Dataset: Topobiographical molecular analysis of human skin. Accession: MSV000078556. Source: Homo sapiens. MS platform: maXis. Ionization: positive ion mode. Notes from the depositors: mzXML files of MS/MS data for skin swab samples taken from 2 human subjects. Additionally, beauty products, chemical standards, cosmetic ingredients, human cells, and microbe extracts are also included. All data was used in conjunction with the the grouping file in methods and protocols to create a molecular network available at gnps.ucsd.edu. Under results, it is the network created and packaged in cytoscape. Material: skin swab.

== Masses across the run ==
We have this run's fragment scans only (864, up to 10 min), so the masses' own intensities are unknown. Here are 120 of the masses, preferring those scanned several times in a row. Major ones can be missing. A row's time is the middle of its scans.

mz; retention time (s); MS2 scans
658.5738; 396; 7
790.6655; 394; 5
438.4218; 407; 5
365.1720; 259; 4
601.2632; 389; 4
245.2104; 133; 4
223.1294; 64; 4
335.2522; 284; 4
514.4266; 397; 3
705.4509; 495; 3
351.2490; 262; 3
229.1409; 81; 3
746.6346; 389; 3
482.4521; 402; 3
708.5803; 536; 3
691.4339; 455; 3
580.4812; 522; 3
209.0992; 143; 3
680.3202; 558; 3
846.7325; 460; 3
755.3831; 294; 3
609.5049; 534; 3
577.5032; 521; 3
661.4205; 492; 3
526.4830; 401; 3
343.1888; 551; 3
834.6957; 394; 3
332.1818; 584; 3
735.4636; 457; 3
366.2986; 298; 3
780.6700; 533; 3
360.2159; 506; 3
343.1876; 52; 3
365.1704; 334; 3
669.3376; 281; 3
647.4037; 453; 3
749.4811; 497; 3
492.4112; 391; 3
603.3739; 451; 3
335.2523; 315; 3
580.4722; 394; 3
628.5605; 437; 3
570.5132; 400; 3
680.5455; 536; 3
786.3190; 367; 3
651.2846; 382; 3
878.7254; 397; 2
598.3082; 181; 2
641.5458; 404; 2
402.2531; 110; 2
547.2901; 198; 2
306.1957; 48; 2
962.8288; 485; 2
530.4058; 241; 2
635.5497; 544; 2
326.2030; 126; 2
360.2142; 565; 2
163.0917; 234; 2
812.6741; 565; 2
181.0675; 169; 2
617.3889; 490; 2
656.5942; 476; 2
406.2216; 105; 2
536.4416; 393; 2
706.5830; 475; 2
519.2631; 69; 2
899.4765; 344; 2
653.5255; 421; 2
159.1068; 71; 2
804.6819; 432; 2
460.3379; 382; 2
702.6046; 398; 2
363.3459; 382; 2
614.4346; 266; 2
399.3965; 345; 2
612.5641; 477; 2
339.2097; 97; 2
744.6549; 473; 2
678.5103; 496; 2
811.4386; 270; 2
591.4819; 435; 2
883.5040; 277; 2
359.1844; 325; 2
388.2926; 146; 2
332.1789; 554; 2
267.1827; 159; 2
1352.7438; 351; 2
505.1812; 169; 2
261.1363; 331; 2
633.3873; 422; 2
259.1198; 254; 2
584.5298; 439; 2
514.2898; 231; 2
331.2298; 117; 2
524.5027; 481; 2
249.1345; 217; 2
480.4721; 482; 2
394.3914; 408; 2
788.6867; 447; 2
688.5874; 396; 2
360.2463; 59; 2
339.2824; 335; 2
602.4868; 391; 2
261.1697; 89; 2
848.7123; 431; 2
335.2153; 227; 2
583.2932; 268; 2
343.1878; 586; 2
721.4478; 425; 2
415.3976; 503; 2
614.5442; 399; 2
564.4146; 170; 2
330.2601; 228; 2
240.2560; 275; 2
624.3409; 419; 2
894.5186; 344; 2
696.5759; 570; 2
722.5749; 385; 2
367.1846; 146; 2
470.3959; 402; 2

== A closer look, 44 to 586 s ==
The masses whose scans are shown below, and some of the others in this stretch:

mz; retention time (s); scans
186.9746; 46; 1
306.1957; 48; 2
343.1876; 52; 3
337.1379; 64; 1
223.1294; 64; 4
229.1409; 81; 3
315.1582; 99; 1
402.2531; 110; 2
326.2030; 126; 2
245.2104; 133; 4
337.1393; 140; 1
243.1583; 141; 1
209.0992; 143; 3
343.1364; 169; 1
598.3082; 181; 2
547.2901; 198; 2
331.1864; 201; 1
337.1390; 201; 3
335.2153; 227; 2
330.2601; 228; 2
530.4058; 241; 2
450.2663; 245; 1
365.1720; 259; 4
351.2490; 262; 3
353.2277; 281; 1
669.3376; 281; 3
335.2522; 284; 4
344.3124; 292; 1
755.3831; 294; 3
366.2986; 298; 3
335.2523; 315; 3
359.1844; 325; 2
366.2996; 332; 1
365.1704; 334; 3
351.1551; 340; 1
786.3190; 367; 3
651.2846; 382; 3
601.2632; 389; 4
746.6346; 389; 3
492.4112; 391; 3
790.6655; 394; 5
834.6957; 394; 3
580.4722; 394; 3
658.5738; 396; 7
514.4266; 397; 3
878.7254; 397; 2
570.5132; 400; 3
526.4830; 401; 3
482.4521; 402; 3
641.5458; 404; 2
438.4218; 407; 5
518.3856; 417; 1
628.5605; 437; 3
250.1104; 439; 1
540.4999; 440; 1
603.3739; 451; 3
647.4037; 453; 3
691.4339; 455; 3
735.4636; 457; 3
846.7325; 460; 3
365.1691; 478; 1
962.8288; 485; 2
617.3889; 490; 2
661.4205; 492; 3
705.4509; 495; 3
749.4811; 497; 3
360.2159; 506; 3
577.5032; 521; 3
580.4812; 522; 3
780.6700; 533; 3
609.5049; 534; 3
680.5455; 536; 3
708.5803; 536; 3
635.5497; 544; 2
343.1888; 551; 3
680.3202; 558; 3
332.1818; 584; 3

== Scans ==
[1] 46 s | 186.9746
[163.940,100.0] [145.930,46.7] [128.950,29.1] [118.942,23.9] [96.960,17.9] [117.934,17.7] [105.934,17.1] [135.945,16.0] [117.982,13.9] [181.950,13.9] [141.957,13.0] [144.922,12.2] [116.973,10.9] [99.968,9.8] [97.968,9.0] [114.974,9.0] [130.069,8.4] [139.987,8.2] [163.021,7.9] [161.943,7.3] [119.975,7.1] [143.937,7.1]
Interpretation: Likely inorganic or metal-containing ion. Confidence 0.80.

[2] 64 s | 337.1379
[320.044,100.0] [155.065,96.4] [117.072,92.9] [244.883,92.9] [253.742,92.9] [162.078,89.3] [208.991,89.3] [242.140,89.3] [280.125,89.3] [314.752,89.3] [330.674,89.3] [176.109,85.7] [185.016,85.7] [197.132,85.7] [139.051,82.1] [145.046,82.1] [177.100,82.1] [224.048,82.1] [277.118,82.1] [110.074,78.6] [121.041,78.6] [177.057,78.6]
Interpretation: Precursor loses C2H4O2 to 277.118. Tentative composition C19H22NaO4+. This ion alone may not settle the call.

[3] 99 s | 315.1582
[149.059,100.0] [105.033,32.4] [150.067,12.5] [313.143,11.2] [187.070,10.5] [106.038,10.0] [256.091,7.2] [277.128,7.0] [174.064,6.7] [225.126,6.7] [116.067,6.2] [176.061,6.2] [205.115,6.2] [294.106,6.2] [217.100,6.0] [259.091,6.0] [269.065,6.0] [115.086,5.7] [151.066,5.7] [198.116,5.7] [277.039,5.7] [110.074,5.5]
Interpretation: Tentative composition C19H23O4+. A better scan would help confirm this. Confidence 0.65.
Chance of each structure for C19H22O4 [M+H]+: 2-(4-butoxyphenoxy)ethyl benzoate, CCCCOc1ccc(OCCOC(=O)c2ccccc2)cc1 8% | 2-[1-(4-ethylphenoxy)ethoxy]ethyl benzoate, CCc1ccc(OC(C)OCCOC(=O)c2ccccc2)cc1 3% | 2-[2-(1-phenylethoxy)ethoxy]ethyl benzoate, CC(OCCOCCOC(=O)c1ccccc1)c1ccccc1 3% | other 86%

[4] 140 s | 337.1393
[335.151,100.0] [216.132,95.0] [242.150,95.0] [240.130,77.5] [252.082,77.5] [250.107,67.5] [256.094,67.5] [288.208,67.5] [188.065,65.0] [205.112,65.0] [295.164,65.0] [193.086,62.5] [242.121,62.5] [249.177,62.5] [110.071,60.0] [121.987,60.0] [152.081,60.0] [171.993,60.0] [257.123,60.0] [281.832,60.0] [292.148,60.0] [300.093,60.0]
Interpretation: Tentative composition C19H22NaO4+. This ion alone may not settle the call.

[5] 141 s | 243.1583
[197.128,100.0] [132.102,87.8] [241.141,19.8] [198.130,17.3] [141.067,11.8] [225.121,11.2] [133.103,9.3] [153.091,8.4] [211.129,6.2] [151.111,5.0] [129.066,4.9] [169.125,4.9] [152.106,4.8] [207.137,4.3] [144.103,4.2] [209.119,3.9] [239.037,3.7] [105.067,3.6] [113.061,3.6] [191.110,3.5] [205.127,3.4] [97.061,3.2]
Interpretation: Tentative composition C13H23O4+. This ion alone may not settle the call. Some main peaks are unassigned, so the spectrum may be mixed.

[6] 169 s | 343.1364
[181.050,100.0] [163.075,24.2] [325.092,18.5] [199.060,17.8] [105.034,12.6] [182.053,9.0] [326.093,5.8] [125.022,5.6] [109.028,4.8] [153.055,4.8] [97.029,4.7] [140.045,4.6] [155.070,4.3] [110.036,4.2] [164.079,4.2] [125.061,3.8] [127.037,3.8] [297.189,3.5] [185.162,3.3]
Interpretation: Tentative composition C17H19N4O4+. A better scan would help confirm this. Confidence 0.59.

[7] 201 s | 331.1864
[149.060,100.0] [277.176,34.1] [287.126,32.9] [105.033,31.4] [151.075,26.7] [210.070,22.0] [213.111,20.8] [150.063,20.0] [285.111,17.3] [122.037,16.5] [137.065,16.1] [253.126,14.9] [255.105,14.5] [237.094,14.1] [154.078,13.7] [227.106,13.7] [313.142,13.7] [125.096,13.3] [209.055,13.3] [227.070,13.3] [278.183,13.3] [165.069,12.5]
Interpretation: Tentative composition C20H27O4+. A better scan would help confirm this. Confidence 0.67.

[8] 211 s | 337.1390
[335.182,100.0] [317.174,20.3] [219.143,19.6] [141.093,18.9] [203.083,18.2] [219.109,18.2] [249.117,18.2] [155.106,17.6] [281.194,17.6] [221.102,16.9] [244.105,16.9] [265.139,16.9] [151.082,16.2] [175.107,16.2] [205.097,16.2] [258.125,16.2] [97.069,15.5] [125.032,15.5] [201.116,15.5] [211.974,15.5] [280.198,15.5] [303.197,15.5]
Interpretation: Precursor loses C5H8O4 to 205.097. Tentative composition C19H22NaO4+. This ion alone may not settle the call.

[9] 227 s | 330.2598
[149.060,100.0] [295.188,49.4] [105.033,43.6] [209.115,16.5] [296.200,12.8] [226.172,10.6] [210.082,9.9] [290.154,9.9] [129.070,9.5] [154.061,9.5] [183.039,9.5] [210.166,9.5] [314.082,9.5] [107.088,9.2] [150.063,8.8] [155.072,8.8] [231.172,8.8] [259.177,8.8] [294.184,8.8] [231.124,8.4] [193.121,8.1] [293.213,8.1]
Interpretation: Tentative composition C18H36NO4+. A better scan would help confirm this. Confidence 0.65.

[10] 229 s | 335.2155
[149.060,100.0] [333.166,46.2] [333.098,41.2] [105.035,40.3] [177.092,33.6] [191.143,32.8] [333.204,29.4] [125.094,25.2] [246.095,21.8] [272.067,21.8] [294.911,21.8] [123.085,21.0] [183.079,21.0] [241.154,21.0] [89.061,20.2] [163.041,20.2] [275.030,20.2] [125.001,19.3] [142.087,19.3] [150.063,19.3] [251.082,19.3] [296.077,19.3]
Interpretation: Tentative composition C18H32NaO4+. This ion alone may not settle the call.

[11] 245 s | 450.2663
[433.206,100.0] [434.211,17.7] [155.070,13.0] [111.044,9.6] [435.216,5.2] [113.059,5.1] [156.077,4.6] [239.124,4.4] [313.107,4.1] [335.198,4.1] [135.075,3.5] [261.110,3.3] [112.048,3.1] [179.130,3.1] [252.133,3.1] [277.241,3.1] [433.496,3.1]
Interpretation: Tentative composition C21H40NO9+. A better scan would help confirm this. Some main peaks are unassigned, so the spectrum may be mixed.

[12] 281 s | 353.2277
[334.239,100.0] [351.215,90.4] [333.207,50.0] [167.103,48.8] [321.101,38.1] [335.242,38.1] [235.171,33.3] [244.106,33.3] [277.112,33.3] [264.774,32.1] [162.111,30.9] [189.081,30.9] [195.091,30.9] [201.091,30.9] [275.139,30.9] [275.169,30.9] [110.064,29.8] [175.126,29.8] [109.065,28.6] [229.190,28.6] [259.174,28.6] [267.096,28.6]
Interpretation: Tentative composition C18H34NaO5+. This ion alone may not settle the call.

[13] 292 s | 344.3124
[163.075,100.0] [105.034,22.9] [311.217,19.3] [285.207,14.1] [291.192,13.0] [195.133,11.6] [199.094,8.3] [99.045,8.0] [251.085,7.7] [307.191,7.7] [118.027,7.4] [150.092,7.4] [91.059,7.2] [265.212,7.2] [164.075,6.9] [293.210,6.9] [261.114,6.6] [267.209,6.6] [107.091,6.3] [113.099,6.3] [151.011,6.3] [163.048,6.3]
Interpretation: Tentative composition C20H42NO3+. A better scan would help confirm this.

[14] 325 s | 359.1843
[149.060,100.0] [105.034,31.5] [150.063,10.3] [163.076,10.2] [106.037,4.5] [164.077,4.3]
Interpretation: Tentative composition C21H27O5+. A better scan would help confirm this. Confidence 0.86.

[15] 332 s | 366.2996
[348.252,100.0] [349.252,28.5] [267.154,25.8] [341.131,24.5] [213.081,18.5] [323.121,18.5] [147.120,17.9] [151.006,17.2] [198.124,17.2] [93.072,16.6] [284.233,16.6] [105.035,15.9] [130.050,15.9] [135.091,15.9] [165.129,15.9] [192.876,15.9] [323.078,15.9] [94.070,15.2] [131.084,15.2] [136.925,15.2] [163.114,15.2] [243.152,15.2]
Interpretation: Tentative composition C22H40NO3+.

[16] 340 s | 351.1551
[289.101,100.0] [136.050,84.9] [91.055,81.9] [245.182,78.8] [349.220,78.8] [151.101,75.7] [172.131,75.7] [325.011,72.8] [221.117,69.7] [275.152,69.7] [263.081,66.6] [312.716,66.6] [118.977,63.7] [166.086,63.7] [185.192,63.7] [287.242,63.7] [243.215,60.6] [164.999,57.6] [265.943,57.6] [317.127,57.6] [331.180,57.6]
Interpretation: Tentative composition C20H24NaO4+. This ion alone may not settle the call.

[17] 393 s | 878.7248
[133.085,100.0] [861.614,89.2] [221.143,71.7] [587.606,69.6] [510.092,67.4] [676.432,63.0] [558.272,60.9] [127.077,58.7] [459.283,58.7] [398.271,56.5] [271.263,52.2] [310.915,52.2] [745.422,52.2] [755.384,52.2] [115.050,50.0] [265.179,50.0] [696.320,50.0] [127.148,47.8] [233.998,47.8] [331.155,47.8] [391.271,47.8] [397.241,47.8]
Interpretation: Tentative composition C56H96NO6+.

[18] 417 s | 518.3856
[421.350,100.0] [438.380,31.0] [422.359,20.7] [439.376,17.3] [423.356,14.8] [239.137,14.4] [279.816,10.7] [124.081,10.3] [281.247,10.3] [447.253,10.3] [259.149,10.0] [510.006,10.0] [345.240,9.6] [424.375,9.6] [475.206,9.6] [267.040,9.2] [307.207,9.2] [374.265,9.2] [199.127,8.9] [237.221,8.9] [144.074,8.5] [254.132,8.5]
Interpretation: Tentative composition C31H52NO5+. Confidence 0.59.

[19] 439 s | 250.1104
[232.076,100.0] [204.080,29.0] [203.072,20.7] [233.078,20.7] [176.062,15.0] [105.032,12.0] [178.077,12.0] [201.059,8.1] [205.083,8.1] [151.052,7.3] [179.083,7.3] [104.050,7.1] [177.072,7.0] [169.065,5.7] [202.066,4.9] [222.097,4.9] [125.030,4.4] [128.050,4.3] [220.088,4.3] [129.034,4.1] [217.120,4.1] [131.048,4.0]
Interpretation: Likely calcium adduct ion: CaC12H20NO2+. Confidence 0.71.

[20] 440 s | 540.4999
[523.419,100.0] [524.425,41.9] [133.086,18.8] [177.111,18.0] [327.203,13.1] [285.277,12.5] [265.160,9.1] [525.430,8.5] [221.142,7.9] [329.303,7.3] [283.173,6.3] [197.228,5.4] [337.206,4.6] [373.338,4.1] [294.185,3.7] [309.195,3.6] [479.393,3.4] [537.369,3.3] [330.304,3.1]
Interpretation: Tentative composition C33H66NO4+. Some main peaks are unassigned, so the spectrum may be mixed.

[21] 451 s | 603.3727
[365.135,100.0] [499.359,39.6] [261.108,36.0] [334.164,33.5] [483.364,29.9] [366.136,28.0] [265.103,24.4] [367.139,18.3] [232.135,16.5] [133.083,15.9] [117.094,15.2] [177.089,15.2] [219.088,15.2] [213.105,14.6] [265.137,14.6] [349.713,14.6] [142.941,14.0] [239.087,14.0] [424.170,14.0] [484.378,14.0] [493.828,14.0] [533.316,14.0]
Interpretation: Tentative composition C28H59O11S+. This ion alone may not settle the call.

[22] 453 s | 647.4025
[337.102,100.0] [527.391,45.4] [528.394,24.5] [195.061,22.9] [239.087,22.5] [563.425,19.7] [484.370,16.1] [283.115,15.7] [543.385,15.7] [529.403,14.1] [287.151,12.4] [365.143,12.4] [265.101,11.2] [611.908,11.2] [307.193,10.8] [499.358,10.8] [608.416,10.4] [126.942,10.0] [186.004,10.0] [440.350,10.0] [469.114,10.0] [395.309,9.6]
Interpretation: Tentative composition C30H63O12S+. This ion alone may not settle the call.

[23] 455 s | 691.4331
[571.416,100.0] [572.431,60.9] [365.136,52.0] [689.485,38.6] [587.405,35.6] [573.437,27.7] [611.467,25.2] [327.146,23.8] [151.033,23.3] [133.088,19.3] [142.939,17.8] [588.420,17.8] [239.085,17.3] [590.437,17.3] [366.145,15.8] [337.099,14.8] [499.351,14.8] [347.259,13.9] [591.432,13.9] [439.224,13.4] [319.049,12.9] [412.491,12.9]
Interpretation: Tentative composition C34H68KO11+. This ion alone may not settle the call. Confidence 0.53.

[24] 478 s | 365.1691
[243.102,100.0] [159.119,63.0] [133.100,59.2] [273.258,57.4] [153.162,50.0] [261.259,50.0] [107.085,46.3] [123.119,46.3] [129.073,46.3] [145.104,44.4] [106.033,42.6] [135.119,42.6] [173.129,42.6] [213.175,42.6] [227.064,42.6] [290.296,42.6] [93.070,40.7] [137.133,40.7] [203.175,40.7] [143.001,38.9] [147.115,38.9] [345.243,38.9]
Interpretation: Tentative composition C18H25N2O6+. The call may need more than this one scan.

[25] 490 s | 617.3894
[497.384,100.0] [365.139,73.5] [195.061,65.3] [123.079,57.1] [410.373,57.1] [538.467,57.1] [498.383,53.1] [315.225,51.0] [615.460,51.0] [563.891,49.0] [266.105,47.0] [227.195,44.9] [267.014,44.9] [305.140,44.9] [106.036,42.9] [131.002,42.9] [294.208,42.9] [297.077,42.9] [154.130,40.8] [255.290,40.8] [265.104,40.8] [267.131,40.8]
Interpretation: Tentative composition C29H61O11S+. This ion alone may not settle the call.

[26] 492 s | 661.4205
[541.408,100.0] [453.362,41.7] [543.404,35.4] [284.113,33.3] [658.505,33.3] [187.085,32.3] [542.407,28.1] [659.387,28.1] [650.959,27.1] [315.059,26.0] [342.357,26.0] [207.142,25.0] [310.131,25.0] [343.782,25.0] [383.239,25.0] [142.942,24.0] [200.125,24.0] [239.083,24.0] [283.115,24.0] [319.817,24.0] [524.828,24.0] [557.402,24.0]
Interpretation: Tentative composition C31H65O12S+. This ion alone may not settle the call.

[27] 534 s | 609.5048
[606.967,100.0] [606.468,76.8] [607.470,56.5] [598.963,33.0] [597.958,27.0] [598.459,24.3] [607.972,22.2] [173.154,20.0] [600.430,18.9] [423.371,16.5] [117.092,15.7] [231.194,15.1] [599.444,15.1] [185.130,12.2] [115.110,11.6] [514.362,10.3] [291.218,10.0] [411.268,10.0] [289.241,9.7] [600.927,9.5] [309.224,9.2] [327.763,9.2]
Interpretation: Tentative composition C32H69N2O8+. This ion alone may not settle the call. Some main peaks are unassigned, so the spectrum may be mixed.

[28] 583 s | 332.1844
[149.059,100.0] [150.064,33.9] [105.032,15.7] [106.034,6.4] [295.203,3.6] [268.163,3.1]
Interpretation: Tentative composition C19H26NO4+. A better scan would help confirm this. Confidence 0.71.

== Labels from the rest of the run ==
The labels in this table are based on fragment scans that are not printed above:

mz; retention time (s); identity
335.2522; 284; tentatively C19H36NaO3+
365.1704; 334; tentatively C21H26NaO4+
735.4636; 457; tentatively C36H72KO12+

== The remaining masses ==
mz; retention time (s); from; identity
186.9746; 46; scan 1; probably an inorganic or metal-containing ion
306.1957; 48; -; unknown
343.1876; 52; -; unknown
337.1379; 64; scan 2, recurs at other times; tentatively C19H22NaO4+ (perhaps background, or a peak's tail)
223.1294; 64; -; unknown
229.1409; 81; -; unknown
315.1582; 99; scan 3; tentatively C19H23O4+
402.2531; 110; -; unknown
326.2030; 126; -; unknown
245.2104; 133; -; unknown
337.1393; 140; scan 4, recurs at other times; tentatively C19H22NaO4+ (perhaps background, or a peak's tail)
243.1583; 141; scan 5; tentatively C13H23O4+ (the spectrum may be mixed)
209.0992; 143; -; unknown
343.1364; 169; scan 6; tentatively C17H19N4O4+
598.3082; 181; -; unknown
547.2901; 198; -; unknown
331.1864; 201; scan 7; tentatively C20H27O4+
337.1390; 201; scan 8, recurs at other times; tentatively C19H22NaO4+ (perhaps background, or a peak's tail)
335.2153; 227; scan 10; tentatively C18H32NaO4+
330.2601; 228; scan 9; tentatively C18H36NO4+
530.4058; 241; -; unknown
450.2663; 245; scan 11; tentatively C21H40NO9+ (the spectrum may be mixed)
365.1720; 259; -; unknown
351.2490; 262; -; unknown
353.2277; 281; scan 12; tentatively C18H34NaO5+
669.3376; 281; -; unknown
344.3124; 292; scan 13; tentatively C20H42NO3+
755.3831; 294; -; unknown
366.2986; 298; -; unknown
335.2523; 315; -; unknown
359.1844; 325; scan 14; tentatively C21H27O5+
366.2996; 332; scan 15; tentatively C22H40NO3+
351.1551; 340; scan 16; tentatively C20H24NaO4+
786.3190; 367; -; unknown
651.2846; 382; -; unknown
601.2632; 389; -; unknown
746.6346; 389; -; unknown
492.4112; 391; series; likely an ethoxylated polymer, one of a series with steps of C2H4O
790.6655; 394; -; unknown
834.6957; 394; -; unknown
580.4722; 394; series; likely an ethoxylated polymer, one of a series with steps of C2H4O
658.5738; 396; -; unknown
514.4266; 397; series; likely an ethoxylated polymer, one of a series with steps of C2H4O
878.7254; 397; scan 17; tentatively C56H96NO6+
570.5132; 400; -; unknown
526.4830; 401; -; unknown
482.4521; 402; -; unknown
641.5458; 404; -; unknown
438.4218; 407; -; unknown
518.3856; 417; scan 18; tentatively C31H52NO5+
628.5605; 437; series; likely an ethoxylated polymer, one of a series with steps of C2H4O
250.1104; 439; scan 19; probably a calcium adduct ion
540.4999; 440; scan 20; tentatively C33H66NO4+ (the spectrum may be mixed), in a PEG-type series, so probably a contaminant
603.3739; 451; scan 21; tentatively C28H59O11S+
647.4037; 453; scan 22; tentatively C30H63O12S+
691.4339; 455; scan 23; tentatively C34H68KO11+
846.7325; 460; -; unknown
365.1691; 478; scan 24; tentatively C18H25N2O6+
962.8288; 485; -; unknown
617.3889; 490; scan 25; tentatively C29H61O11S+
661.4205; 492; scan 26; tentatively C31H65O12S+, in a PEG-type series, so probably a contaminant
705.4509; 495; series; likely an ethoxylated polymer, one of a series with steps of C2H4O
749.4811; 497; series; likely an ethoxylated polymer, one of a series with steps of C2H4O
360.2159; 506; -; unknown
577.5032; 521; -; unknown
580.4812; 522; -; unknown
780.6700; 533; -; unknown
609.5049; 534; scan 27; tentatively C32H69N2O8+ (the spectrum may be mixed)
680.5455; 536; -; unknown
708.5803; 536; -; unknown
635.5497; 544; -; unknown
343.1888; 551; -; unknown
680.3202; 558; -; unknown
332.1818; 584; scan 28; tentatively C19H26NO4+